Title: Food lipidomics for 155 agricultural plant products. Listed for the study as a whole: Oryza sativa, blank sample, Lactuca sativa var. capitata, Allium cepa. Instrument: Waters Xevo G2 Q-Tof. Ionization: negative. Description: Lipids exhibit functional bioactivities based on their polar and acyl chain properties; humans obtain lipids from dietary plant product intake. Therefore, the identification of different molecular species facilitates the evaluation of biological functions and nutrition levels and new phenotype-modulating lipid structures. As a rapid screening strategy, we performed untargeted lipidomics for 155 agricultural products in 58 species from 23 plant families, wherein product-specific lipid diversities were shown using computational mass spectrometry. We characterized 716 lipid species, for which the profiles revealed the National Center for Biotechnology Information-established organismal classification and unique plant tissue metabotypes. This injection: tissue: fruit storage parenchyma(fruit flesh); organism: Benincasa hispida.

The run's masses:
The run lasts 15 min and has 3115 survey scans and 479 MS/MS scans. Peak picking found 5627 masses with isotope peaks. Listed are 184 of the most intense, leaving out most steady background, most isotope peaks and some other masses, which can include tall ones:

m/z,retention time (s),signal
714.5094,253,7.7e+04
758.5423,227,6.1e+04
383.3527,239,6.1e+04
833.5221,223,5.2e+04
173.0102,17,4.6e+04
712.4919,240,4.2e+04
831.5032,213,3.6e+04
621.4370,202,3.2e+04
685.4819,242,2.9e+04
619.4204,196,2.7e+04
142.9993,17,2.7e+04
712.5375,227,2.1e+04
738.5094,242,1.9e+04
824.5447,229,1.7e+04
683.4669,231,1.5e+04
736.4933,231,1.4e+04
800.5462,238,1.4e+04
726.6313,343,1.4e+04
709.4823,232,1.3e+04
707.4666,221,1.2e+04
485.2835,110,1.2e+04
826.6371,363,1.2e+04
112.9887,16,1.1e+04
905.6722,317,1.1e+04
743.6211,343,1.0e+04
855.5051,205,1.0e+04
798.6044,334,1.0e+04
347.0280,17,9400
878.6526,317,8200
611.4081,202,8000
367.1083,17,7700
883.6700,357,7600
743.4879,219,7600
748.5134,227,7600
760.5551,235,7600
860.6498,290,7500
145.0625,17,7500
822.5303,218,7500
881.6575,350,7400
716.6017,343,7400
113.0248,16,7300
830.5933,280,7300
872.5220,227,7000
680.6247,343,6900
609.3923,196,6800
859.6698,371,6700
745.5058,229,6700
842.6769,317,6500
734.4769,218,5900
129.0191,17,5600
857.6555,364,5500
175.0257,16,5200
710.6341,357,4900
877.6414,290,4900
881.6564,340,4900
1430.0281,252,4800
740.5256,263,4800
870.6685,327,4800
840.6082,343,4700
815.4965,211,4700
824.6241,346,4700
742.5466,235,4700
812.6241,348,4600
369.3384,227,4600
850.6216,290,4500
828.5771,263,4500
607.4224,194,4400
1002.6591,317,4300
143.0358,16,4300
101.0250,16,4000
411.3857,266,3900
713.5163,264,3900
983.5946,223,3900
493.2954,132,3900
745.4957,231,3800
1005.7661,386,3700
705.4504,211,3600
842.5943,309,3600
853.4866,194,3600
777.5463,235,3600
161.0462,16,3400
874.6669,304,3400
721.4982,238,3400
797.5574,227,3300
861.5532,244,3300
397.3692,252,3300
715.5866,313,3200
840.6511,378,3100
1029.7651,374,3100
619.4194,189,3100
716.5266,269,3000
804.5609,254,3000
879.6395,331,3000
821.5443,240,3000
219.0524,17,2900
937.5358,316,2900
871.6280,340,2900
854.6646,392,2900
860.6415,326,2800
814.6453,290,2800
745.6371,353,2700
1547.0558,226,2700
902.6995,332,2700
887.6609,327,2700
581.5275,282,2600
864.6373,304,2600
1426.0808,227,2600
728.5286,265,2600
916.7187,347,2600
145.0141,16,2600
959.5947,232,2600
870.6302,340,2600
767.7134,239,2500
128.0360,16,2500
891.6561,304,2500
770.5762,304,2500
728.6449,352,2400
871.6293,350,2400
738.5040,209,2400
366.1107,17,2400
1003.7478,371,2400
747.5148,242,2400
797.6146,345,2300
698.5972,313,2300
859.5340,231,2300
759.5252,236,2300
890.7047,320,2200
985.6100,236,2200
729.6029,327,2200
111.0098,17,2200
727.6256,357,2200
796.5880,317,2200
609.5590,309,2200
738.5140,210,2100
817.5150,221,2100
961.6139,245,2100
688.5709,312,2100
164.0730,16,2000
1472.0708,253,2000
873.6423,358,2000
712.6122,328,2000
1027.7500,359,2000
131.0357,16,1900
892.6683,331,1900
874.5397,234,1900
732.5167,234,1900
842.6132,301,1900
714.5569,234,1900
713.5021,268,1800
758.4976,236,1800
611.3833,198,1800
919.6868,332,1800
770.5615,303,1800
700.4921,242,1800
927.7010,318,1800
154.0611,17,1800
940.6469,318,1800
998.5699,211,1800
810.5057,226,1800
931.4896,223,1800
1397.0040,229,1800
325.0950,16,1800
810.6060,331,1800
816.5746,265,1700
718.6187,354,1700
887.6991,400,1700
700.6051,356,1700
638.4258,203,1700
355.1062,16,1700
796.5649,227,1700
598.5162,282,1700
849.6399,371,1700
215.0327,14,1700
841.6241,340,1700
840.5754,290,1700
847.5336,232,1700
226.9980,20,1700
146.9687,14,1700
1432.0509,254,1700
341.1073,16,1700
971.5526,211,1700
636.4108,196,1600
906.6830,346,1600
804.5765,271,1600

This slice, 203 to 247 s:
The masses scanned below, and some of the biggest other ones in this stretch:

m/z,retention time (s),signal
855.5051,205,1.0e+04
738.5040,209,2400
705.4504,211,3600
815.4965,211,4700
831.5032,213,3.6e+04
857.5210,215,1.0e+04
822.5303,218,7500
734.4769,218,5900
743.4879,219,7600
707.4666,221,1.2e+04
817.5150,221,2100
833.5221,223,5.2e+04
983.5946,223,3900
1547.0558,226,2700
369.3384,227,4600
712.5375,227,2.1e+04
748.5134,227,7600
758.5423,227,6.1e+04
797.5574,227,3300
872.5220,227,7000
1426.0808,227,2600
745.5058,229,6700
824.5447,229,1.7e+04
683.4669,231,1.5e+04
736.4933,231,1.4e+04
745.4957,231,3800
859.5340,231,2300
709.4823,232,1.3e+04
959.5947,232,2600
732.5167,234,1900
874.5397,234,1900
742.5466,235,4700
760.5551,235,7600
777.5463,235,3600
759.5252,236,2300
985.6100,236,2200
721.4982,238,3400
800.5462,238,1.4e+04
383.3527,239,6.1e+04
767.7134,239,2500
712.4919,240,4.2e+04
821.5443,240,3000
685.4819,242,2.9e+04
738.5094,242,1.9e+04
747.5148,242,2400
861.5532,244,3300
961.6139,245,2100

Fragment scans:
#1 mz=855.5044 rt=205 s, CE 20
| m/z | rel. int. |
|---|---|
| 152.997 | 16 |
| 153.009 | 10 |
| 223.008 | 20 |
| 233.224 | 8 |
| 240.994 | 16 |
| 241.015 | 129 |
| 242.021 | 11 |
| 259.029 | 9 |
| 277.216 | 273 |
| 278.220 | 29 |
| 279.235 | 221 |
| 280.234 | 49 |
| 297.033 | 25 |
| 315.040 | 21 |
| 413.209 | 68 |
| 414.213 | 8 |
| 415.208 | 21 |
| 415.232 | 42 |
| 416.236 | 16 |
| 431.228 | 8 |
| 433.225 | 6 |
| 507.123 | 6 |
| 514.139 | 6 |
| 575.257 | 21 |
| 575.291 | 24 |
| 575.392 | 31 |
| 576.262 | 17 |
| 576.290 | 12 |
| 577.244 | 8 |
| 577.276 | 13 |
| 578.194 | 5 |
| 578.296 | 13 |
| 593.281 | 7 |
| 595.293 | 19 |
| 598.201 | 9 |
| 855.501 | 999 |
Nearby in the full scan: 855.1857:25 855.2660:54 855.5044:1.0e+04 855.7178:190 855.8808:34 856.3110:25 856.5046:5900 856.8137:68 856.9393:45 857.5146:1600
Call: Lipid: PI 18:2_18:3 (C45H77O13P, [M-H]-). Double-bond positions are not determined.
Peaks: 152.997 = C3H6O5P-; 223.008 = C6H7O9-; 277.216 = C18H29O2-; 279.235 = C18H31O2-; 577.276 = C27H46O11P-; 595.293 = C27H48O12P-; 855.501 = C45H76O13P- (precursor)

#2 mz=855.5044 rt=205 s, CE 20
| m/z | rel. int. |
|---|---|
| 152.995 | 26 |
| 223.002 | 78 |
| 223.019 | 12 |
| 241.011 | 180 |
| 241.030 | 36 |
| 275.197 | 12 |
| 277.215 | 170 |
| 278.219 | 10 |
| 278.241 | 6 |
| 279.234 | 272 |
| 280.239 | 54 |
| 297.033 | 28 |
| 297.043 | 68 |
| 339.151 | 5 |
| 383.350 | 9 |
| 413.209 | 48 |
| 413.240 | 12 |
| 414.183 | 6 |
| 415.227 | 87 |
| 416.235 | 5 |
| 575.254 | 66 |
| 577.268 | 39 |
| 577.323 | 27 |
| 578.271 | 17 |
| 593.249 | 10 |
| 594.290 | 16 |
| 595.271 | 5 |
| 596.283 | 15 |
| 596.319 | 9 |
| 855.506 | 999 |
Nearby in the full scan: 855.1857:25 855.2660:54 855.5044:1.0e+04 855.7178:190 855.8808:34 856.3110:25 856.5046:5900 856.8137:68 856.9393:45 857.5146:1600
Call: PI 18:2_18:3, C45H77O13P, [M-H]-; phosphatidylinositol by its class-specific fragments.
Peaks: 152.995 = C3H6O5P-; 241.011 = C6H10O8P-; 277.215 = C18H29O2-; 279.234 = C18H31O2-; 297.043 = C16H9O6-; 855.506 = C45H76O13P- (precursor)

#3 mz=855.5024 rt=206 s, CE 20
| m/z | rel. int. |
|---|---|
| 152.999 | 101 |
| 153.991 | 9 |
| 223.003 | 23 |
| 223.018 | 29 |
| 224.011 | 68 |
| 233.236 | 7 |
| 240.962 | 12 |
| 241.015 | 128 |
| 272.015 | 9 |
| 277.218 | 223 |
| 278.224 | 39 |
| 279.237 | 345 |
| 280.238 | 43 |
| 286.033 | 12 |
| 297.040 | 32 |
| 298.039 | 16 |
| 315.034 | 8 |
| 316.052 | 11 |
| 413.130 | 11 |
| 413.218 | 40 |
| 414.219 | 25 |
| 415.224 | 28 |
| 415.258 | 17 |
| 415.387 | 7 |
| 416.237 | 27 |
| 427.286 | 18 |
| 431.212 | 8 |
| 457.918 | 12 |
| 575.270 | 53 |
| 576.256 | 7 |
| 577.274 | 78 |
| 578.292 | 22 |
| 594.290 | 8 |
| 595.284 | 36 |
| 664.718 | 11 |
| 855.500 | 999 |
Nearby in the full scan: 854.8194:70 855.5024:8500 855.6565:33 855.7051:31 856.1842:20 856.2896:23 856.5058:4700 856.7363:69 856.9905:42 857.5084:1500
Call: Lipid: PI 18:2_18:3 (C45H77O13P, [M-H]-). Double-bond positions are not determined.
Peaks: 277.218 = C18H29O2-; 279.237 = C18H31O2-; 413.218 = C21H33O8-; 577.274 = C27H46O11P-; 595.284 = C27H48O12P-; 855.500 = C45H76O13P- (precursor)

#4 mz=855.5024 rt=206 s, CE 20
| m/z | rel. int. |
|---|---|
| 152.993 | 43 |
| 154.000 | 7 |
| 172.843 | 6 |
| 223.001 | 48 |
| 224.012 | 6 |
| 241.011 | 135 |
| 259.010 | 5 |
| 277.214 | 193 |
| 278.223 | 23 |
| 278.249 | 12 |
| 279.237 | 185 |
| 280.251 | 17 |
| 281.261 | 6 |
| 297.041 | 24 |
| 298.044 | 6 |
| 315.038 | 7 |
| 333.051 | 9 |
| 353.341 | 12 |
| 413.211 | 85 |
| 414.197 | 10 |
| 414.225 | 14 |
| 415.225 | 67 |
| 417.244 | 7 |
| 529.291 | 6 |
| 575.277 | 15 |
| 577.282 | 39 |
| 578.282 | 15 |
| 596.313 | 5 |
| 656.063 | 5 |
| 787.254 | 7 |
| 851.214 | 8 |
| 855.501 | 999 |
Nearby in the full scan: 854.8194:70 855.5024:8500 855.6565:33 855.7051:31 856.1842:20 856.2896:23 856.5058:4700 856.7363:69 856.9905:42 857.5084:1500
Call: phosphatidylinositol; PI 18:2_18:3; C45H77O13P; [M-H]-. Double-bond positions are not determined.
Peaks: 223.001 = C6H8O7P-; 241.011 = C6H10O8P-; 353.341 = C23H45O2-; 855.501 = C45H76O13P- (precursor)

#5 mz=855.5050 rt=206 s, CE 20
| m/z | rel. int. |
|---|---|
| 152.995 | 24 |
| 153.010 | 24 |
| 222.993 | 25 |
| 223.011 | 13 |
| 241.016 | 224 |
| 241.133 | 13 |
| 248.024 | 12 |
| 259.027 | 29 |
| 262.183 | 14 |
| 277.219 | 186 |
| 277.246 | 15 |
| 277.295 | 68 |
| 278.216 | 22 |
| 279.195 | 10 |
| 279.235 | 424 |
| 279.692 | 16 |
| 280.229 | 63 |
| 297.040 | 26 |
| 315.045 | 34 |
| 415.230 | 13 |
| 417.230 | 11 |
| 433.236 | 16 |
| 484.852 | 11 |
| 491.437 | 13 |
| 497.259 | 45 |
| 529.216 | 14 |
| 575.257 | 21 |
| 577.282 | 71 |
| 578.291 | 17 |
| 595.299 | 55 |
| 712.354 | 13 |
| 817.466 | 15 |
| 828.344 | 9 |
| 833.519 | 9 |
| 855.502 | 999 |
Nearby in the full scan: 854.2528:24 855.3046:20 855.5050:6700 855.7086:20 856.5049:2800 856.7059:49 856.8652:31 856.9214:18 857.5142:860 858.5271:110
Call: phosphatidylinositol; PI 18:2_18:3; C45H77O13P; [M-H]-. Double-bond positions are not determined.
Peaks: 152.995 = C3H6O5P-; 259.027 = C13H7O6-; 277.219 = C18H29O2-; 279.235 = C18H31O2-; 855.502 = C45H76O13P- (precursor)

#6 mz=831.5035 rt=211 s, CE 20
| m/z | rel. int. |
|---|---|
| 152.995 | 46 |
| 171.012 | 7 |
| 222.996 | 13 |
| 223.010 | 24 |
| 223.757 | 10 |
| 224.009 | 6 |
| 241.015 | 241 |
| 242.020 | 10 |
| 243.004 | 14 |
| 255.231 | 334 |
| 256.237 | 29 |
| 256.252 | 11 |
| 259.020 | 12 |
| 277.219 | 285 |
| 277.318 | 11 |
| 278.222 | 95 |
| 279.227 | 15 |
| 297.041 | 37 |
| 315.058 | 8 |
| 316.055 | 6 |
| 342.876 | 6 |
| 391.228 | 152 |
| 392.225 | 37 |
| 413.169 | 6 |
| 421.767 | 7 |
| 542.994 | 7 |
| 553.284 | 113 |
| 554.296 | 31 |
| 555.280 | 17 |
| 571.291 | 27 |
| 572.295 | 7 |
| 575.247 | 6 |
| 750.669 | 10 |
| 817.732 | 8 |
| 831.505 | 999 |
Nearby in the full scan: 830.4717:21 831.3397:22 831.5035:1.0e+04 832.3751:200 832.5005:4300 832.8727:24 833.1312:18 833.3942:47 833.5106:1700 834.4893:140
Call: PI 16:0_18:3, C43H77O13P, [M-H]-; phosphatidylinositol by its class-specific fragments. Double-bond positions are not determined.
Peaks: 152.995 = C3H6O5P-; 223.010 = C6H7O9-; 255.231 = C16H31O2-; 277.219 = C18H29O2-; 571.291 = C25H48O12P-; 831.505 = C43H76O13P- (precursor)

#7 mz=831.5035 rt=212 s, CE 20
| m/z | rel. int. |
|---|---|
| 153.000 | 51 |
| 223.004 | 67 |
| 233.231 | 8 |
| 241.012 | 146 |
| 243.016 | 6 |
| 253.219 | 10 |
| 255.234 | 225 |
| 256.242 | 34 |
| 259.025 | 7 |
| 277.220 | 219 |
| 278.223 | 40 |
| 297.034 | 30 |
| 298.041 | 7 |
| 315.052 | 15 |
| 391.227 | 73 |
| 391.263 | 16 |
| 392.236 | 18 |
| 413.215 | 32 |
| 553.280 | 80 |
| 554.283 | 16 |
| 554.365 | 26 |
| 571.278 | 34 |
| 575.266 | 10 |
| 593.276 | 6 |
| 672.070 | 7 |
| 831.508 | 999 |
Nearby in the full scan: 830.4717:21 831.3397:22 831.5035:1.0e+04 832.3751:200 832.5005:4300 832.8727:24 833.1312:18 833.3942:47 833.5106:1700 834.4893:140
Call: Lipid: PI 16:0_18:3 (C43H77O13P, [M-H]-).
Peaks: 253.219 = C16H29O2-; 255.234 = C16H31O2-; 277.220 = C18H29O2-; 553.280 = C25H46O11P-; 831.508 = C43H76O13P- (precursor)

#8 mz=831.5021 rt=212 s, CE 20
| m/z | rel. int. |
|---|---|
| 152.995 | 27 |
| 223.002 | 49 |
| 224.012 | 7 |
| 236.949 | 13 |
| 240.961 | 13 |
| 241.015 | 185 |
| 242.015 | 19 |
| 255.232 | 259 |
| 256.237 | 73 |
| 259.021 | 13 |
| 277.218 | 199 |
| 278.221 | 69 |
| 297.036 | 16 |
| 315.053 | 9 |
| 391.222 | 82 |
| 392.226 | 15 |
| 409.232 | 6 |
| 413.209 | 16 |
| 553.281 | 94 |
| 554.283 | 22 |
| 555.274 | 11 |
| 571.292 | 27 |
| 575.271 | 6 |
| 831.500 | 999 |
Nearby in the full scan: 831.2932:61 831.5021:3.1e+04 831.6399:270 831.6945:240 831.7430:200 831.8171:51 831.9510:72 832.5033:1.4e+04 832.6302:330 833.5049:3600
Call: Lipid: PI 16:0_18:3 (C43H77O13P, [M-H]-). Chain lengths come from the fragments; sn-positions and double-bond positions are open.
Peaks: 152.995 = C3H6O5P-; 255.232 = C16H31O2-; 277.218 = C18H29O2-; 553.281 = C25H46O11P-; 555.274 = C28H44O9P-; 571.292 = C25H48O12P-; 831.500 = C43H76O13P- (precursor)

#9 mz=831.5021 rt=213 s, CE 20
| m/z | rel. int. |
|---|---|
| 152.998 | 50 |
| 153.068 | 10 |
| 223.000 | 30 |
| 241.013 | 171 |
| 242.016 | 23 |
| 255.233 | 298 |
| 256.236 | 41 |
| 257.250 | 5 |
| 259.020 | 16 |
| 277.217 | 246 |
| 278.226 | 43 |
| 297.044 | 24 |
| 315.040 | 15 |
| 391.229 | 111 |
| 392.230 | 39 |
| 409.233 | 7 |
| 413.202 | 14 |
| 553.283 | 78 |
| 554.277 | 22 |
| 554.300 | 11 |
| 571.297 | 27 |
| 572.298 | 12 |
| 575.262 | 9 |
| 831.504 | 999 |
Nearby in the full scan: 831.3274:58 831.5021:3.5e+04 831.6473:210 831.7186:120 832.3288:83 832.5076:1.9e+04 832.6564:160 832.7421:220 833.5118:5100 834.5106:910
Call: Lipid: PI 16:0_18:3 (C43H77O13P, [M-H]-). Double-bond positions are not determined.
Peaks: 152.998 = C3H6O5P-; 223.000 = C6H8O7P-; 255.233 = C16H31O2-; 277.217 = C18H29O2-; 831.504 = C43H76O13P- (precursor)

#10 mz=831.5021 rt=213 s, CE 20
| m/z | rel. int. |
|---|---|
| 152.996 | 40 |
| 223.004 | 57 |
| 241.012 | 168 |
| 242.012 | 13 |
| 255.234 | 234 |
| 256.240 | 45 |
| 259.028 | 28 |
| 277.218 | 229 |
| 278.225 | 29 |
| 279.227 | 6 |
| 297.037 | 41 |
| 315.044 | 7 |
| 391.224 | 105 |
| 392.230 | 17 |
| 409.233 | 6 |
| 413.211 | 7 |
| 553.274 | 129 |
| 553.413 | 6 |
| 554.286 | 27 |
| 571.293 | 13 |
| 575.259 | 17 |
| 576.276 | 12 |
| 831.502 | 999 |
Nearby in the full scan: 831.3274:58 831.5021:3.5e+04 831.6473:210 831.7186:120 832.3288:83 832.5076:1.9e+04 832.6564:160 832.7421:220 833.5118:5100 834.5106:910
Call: PI 16:0_18:3, C43H77O13P, [M-H]-; phosphatidylinositol by its class-specific fragments.
Peaks: 152.996 = C3H6O5P-; 241.012 = C6H10O8P-; 255.234 = C16H31O2-; 277.218 = C18H29O2-; 553.274 = C25H46O11P-; 571.293 = C25H48O12P-; 575.259 = C27H44O11P-; 831.502 = C43H76O13P- (precursor)

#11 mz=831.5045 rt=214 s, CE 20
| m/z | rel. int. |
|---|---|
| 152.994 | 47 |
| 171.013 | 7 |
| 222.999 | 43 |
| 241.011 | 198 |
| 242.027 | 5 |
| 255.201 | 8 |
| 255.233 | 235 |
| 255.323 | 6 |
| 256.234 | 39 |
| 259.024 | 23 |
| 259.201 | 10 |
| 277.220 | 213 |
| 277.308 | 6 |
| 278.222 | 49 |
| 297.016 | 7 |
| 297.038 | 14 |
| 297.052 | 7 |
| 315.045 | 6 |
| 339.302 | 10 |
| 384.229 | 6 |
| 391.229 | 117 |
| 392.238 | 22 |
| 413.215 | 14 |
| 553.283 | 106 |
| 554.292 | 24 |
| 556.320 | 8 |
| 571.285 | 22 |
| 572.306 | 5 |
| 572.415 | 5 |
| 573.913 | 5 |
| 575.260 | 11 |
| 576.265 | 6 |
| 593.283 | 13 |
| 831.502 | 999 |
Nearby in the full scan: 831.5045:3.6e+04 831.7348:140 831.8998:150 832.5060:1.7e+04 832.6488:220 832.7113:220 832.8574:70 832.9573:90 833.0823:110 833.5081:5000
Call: Level 3: PI 16:0_18:3 | C43H77O13P | [M-H]-. Double-bond positions are not determined.
Peaks: 152.994 = C3H6O5P-; 241.011 = C6H10O8P-; 255.233 = C16H31O2-; 277.220 = C18H29O2-; 571.285 = C25H48O12P-; 575.260 = C27H44O11P-; 831.502 = C43H76O13P- (precursor)

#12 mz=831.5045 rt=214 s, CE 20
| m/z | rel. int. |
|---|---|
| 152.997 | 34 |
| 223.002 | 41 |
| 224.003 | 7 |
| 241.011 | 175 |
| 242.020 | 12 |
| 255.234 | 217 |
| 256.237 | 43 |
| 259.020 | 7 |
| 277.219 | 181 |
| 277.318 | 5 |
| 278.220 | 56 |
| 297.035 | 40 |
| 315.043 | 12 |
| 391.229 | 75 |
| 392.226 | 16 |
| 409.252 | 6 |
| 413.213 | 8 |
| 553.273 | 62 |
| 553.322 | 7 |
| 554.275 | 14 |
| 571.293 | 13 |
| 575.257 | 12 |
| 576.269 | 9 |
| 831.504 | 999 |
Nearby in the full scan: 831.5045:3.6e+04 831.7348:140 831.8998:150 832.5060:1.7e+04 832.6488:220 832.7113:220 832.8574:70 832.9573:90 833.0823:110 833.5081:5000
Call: phosphatidylinositol; PI 16:0_18:3; C43H77O13P; [M-H]-.
Peaks: 152.997 = C3H6O5P-; 241.011 = C6H10O8P-; 255.234 = C16H31O2-; 277.219 = C18H29O2-; 571.293 = C25H48O12P-; 575.257 = C27H44O11P-; 831.504 = C43H76O13P- (precursor)

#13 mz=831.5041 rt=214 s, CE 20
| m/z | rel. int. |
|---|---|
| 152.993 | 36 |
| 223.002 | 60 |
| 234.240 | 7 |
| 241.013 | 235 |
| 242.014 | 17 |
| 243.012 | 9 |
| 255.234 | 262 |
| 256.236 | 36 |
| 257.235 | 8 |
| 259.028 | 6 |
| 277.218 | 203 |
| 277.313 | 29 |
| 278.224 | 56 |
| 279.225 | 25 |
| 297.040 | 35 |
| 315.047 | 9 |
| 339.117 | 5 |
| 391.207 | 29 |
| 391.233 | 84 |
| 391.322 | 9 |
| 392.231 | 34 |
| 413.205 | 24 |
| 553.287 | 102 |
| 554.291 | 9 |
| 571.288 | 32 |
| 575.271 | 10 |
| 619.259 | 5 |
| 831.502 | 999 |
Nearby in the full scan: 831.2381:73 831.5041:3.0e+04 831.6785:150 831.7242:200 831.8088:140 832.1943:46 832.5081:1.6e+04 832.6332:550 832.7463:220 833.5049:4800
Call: [M-H]- of PI 16:0_18:3, C43H77O13P (rule-based lipid annotation).
Peaks: 255.234 = C16H31O2-; 277.218 = C18H29O2-; 571.288 = C25H48O12P-; 831.502 = C43H76O13P- (precursor)

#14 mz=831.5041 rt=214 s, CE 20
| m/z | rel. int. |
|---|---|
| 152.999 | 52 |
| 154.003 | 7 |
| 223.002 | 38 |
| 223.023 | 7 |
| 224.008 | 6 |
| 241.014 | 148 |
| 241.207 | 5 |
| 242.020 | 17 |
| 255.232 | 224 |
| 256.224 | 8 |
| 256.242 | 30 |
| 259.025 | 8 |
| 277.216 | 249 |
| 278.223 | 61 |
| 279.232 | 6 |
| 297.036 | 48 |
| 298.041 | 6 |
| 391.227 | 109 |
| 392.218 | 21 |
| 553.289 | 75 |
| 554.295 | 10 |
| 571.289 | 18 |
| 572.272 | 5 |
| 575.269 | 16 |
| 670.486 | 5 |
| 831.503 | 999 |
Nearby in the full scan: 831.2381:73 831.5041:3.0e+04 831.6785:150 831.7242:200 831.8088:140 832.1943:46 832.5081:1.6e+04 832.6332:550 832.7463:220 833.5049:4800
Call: phosphatidylinositol; PI 16:0_18:3; C43H77O13P; [M-H]-. Double-bond positions are not determined.
Peaks: 223.002 = C6H8O7P-; 255.232 = C16H31O2-; 277.216 = C18H29O2-; 571.289 = C25H48O12P-; 831.503 = C43H76O13P- (precursor)

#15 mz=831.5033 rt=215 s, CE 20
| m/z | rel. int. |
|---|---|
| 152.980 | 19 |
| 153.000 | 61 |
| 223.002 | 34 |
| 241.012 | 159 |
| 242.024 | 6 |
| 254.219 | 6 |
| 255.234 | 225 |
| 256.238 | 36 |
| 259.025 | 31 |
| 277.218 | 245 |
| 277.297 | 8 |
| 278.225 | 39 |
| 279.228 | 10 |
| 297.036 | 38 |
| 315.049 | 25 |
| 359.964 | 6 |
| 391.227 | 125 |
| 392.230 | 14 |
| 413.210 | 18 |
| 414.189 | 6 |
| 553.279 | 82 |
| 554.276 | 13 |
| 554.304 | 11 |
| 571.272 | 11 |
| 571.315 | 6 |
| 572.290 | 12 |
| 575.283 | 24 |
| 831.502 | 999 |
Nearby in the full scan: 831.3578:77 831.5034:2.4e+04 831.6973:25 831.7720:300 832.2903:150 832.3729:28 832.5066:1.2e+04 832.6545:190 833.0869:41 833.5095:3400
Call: Fragments are those of a phosphatidylinositol. Mass fits PI 16:0_18:3, C43H77O13P, as [M-H]-.
Peaks: 255.234 = C16H31O2-; 277.218 = C18H29O2-; 553.279 = C25H46O11P-; 575.283 = C24H48O13P-; 831.502 = C43H76O13P- (precursor)

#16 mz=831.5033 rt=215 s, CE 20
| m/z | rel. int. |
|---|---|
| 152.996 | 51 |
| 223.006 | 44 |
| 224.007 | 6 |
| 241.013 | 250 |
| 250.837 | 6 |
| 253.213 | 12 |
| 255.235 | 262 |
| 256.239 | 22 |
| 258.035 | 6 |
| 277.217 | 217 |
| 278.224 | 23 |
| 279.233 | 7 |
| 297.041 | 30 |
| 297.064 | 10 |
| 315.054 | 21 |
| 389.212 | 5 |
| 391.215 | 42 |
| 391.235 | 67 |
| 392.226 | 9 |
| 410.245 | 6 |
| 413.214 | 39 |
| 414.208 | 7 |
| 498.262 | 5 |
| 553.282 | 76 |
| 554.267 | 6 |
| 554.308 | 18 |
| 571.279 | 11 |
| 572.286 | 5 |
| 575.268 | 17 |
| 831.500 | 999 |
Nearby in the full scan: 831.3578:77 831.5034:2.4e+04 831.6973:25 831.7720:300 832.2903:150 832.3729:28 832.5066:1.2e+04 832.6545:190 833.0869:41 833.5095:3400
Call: The fragments point to phosphatidylinositol: PI 16:0_18:3, C43H77O13P, [M-H]-.
Peaks: 152.996 = C3H6O5P-; 255.235 = C16H31O2-; 277.217 = C18H29O2-; 315.054 = C16H11O7-; 391.235 = C19H35O8-; 831.500 = C43H76O13P- (precursor)

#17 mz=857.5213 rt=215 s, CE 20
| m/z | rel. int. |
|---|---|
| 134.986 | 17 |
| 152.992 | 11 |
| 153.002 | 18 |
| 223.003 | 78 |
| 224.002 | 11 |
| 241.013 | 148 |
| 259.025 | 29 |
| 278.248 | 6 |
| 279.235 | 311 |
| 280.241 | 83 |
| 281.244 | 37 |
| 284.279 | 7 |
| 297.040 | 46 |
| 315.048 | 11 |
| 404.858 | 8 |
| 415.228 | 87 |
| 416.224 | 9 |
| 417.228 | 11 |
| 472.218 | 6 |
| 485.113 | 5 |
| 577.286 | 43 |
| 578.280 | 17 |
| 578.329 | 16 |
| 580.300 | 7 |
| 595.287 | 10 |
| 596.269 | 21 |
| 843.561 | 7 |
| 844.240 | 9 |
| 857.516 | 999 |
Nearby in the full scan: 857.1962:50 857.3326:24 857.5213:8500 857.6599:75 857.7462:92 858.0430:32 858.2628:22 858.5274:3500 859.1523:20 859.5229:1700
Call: [M-H]- of PI 18:2_18:2, C45H79O13P (rule-based lipid annotation). Double-bond positions are not determined.
Peaks: 134.986 = C3H4O4P-; 279.235 = C18H31O2-; 857.516 = C45H78O13P- (precursor)

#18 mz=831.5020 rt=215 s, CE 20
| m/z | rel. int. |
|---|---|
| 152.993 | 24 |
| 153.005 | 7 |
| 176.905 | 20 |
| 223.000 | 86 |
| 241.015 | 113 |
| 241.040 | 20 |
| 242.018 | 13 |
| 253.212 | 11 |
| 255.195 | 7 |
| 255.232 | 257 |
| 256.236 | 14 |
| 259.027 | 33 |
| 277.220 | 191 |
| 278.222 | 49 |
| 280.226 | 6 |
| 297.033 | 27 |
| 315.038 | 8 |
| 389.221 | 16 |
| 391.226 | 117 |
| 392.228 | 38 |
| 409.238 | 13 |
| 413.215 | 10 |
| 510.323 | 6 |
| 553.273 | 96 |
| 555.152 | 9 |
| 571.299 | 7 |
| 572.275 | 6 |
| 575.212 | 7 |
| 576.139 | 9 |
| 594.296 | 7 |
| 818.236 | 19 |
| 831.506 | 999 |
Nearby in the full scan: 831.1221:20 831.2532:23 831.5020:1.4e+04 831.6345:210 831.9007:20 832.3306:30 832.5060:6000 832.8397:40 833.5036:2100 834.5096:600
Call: Level 3: PI 16:0_18:3 | C43H77O13P | [M-H]-. Chain lengths come from the fragments; sn-positions and double-bond positions are open.
Peaks: 223.000 = C6H8O7P-; 255.232 = C16H31O2-; 259.027 = C13H7O6-; 277.220 = C18H29O2-; 389.221 = C19H33O8-; 831.506 = C43H76O13P- (precursor)

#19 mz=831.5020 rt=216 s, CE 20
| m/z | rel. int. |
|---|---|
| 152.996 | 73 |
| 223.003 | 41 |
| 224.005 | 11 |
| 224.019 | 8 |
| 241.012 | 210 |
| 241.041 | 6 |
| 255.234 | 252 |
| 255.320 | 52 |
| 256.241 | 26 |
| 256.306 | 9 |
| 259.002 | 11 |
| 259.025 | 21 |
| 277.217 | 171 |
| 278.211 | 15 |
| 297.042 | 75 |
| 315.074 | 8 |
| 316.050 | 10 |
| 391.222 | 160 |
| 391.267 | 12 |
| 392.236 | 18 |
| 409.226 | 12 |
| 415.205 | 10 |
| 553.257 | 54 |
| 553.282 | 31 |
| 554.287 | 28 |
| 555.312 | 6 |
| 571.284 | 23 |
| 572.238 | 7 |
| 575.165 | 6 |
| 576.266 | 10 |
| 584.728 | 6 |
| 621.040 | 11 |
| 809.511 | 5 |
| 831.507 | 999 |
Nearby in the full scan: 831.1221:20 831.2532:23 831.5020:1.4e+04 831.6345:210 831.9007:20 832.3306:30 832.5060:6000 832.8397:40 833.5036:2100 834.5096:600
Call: The fragments point to phosphatidylinositol: PI 16:0_18:3, C43H77O13P, [M-H]-. Chain lengths come from the fragments; sn-positions and double-bond positions are open.
Peaks: 152.996 = C3H6O5P-; 241.012 = C6H10O8P-; 255.234 = C16H31O2-; 277.217 = C18H29O2-; 409.226 = C22H33O7-; 831.507 = C43H76O13P- (precursor)

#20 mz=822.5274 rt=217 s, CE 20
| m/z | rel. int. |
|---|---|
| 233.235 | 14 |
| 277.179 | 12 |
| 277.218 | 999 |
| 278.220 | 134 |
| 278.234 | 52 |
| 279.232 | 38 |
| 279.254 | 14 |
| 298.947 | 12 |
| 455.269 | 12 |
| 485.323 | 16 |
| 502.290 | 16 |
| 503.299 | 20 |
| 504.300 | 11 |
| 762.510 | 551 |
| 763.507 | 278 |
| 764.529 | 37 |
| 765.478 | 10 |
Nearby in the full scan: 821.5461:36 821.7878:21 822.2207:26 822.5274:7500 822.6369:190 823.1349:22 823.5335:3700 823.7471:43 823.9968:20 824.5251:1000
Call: Level 3: PC 18:3_18:3 | C44H76NO8P | [M+HCOO]-.
Peaks: 277.218 = C18H29O2-; 278.234 = C14H32NO4-; 762.510 = C43H73NO8P- (C2H4O2 lost)

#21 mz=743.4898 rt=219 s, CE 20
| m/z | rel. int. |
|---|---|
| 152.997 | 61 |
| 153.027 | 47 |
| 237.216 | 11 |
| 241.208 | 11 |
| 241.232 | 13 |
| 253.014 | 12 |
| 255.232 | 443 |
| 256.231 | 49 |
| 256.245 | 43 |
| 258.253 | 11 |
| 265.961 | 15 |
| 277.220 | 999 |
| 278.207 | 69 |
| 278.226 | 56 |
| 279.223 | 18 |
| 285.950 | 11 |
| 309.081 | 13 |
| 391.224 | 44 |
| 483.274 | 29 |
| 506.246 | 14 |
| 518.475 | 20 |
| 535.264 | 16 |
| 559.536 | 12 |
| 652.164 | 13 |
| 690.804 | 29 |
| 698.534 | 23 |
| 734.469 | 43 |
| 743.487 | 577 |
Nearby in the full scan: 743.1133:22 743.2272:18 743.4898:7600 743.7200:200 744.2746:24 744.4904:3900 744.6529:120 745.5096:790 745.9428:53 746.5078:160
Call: phosphatidylglycerol (or its isomer BMP); PG 16:0_18:3; C40H73O10P; [M-H]-. Chain lengths come from the fragments; sn-positions and double-bond positions are open.
Peaks: 152.997 = C3H6O5P-; 255.232 = C16H31O2-; 277.220 = C18H29O2-; 743.487 = C40H72O10P- (precursor)

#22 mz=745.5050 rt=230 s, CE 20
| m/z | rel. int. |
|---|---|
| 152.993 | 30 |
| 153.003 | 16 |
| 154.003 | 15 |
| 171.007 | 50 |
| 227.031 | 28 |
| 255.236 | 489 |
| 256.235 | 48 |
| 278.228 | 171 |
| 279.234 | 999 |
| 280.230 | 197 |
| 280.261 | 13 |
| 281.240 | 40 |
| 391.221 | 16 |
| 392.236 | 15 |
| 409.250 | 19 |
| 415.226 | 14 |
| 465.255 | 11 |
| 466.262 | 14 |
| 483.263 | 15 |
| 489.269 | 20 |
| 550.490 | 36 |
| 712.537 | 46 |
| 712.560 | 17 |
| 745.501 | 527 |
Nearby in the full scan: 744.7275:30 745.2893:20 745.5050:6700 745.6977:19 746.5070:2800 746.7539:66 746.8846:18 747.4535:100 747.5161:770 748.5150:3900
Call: Likely formula C40H75O10P ([M-H]-, ion C40H74O10P-). (p = 0.96). Class: Glycerophospholipids.
Peaks: 171.007 = C3H8O6P-; 255.236 = C16H31O2-; 279.234 = C18H31O2-; 745.501 = C40H74O10P- (precursor)

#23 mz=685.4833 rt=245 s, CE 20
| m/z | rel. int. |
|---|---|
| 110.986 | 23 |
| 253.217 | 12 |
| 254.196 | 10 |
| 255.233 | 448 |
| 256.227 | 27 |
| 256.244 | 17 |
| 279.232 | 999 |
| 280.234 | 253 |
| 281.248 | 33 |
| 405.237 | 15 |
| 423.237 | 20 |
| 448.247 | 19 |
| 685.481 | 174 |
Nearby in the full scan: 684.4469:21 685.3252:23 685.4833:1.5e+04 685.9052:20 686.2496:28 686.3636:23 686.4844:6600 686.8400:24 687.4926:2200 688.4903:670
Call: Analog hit: *OCC(COP(=O)(O)OC)O* with * = 2 chains, 34:3 in total | [M-H]- | delta +2.0157 | +H2. Formula C38H71O8P, [M-H]-. Likely change: two more hydrogens (a reduced form).
Peaks: 110.986 = CH4O4P-; 255.233 = C16H31O2-; 279.232 = C18H31O2-; 281.248 = C18H33O2-; 685.481 = C38H70O8P- (precursor)

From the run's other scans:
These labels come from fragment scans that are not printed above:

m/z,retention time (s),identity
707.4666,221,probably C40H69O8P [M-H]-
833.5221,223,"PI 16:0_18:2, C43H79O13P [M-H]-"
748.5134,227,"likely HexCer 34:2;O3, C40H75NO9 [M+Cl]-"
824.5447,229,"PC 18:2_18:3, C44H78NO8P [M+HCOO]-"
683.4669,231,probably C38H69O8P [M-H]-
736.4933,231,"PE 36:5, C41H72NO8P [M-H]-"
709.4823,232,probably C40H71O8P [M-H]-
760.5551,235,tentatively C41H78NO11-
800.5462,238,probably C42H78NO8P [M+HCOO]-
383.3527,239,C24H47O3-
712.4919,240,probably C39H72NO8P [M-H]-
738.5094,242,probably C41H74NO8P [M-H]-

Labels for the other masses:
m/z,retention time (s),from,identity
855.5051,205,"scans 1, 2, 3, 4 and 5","PI 18:2_18:3, C45H77O13P [M-H]-"
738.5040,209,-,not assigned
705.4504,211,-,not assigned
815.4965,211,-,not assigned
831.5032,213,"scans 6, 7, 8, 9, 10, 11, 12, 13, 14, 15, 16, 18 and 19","PI 16:0_18:3, C43H77O13P [M-H]-"
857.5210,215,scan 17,"PI 18:2_18:2, C45H79O13P [M-H]-"
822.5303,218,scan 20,"PC 18:3_18:3, C44H76NO8P [M+HCOO]-"
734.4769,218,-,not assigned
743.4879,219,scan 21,"PG 16:0_18:3 or its isomer BMP, C40H73O10P [M-H]-"
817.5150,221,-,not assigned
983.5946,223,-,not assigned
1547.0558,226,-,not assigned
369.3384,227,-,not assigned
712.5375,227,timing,probably [M-H]- of the molecule that gives 748.5134 (likely HexCer 34:2;O3)
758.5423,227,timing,probably [M+HCOO]- of the molecule that gives 748.5134 (likely HexCer 34:2;O3)
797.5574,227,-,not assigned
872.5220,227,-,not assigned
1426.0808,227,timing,probably [2M-H]- of the molecule that gives 748.5134 (likely HexCer 34:2;O3)
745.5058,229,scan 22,probably C40H75O10P [M-H]-
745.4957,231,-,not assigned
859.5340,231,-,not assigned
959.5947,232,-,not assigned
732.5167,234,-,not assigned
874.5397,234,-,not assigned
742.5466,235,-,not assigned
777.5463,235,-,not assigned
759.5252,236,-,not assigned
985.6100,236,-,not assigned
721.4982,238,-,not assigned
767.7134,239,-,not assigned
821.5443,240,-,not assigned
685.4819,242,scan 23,probably C38H71O8P [M-H]-
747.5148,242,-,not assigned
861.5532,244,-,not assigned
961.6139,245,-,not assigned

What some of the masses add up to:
- At 227 s, 4 masses probably come from one molecule, likely HexCer 34:2;O3 (C40H75NO9): 748.5134 [M+Cl]-, 712.5375 [M-H]-, 758.5423 [M+HCOO]- and 1426.0808 [2M-H]-.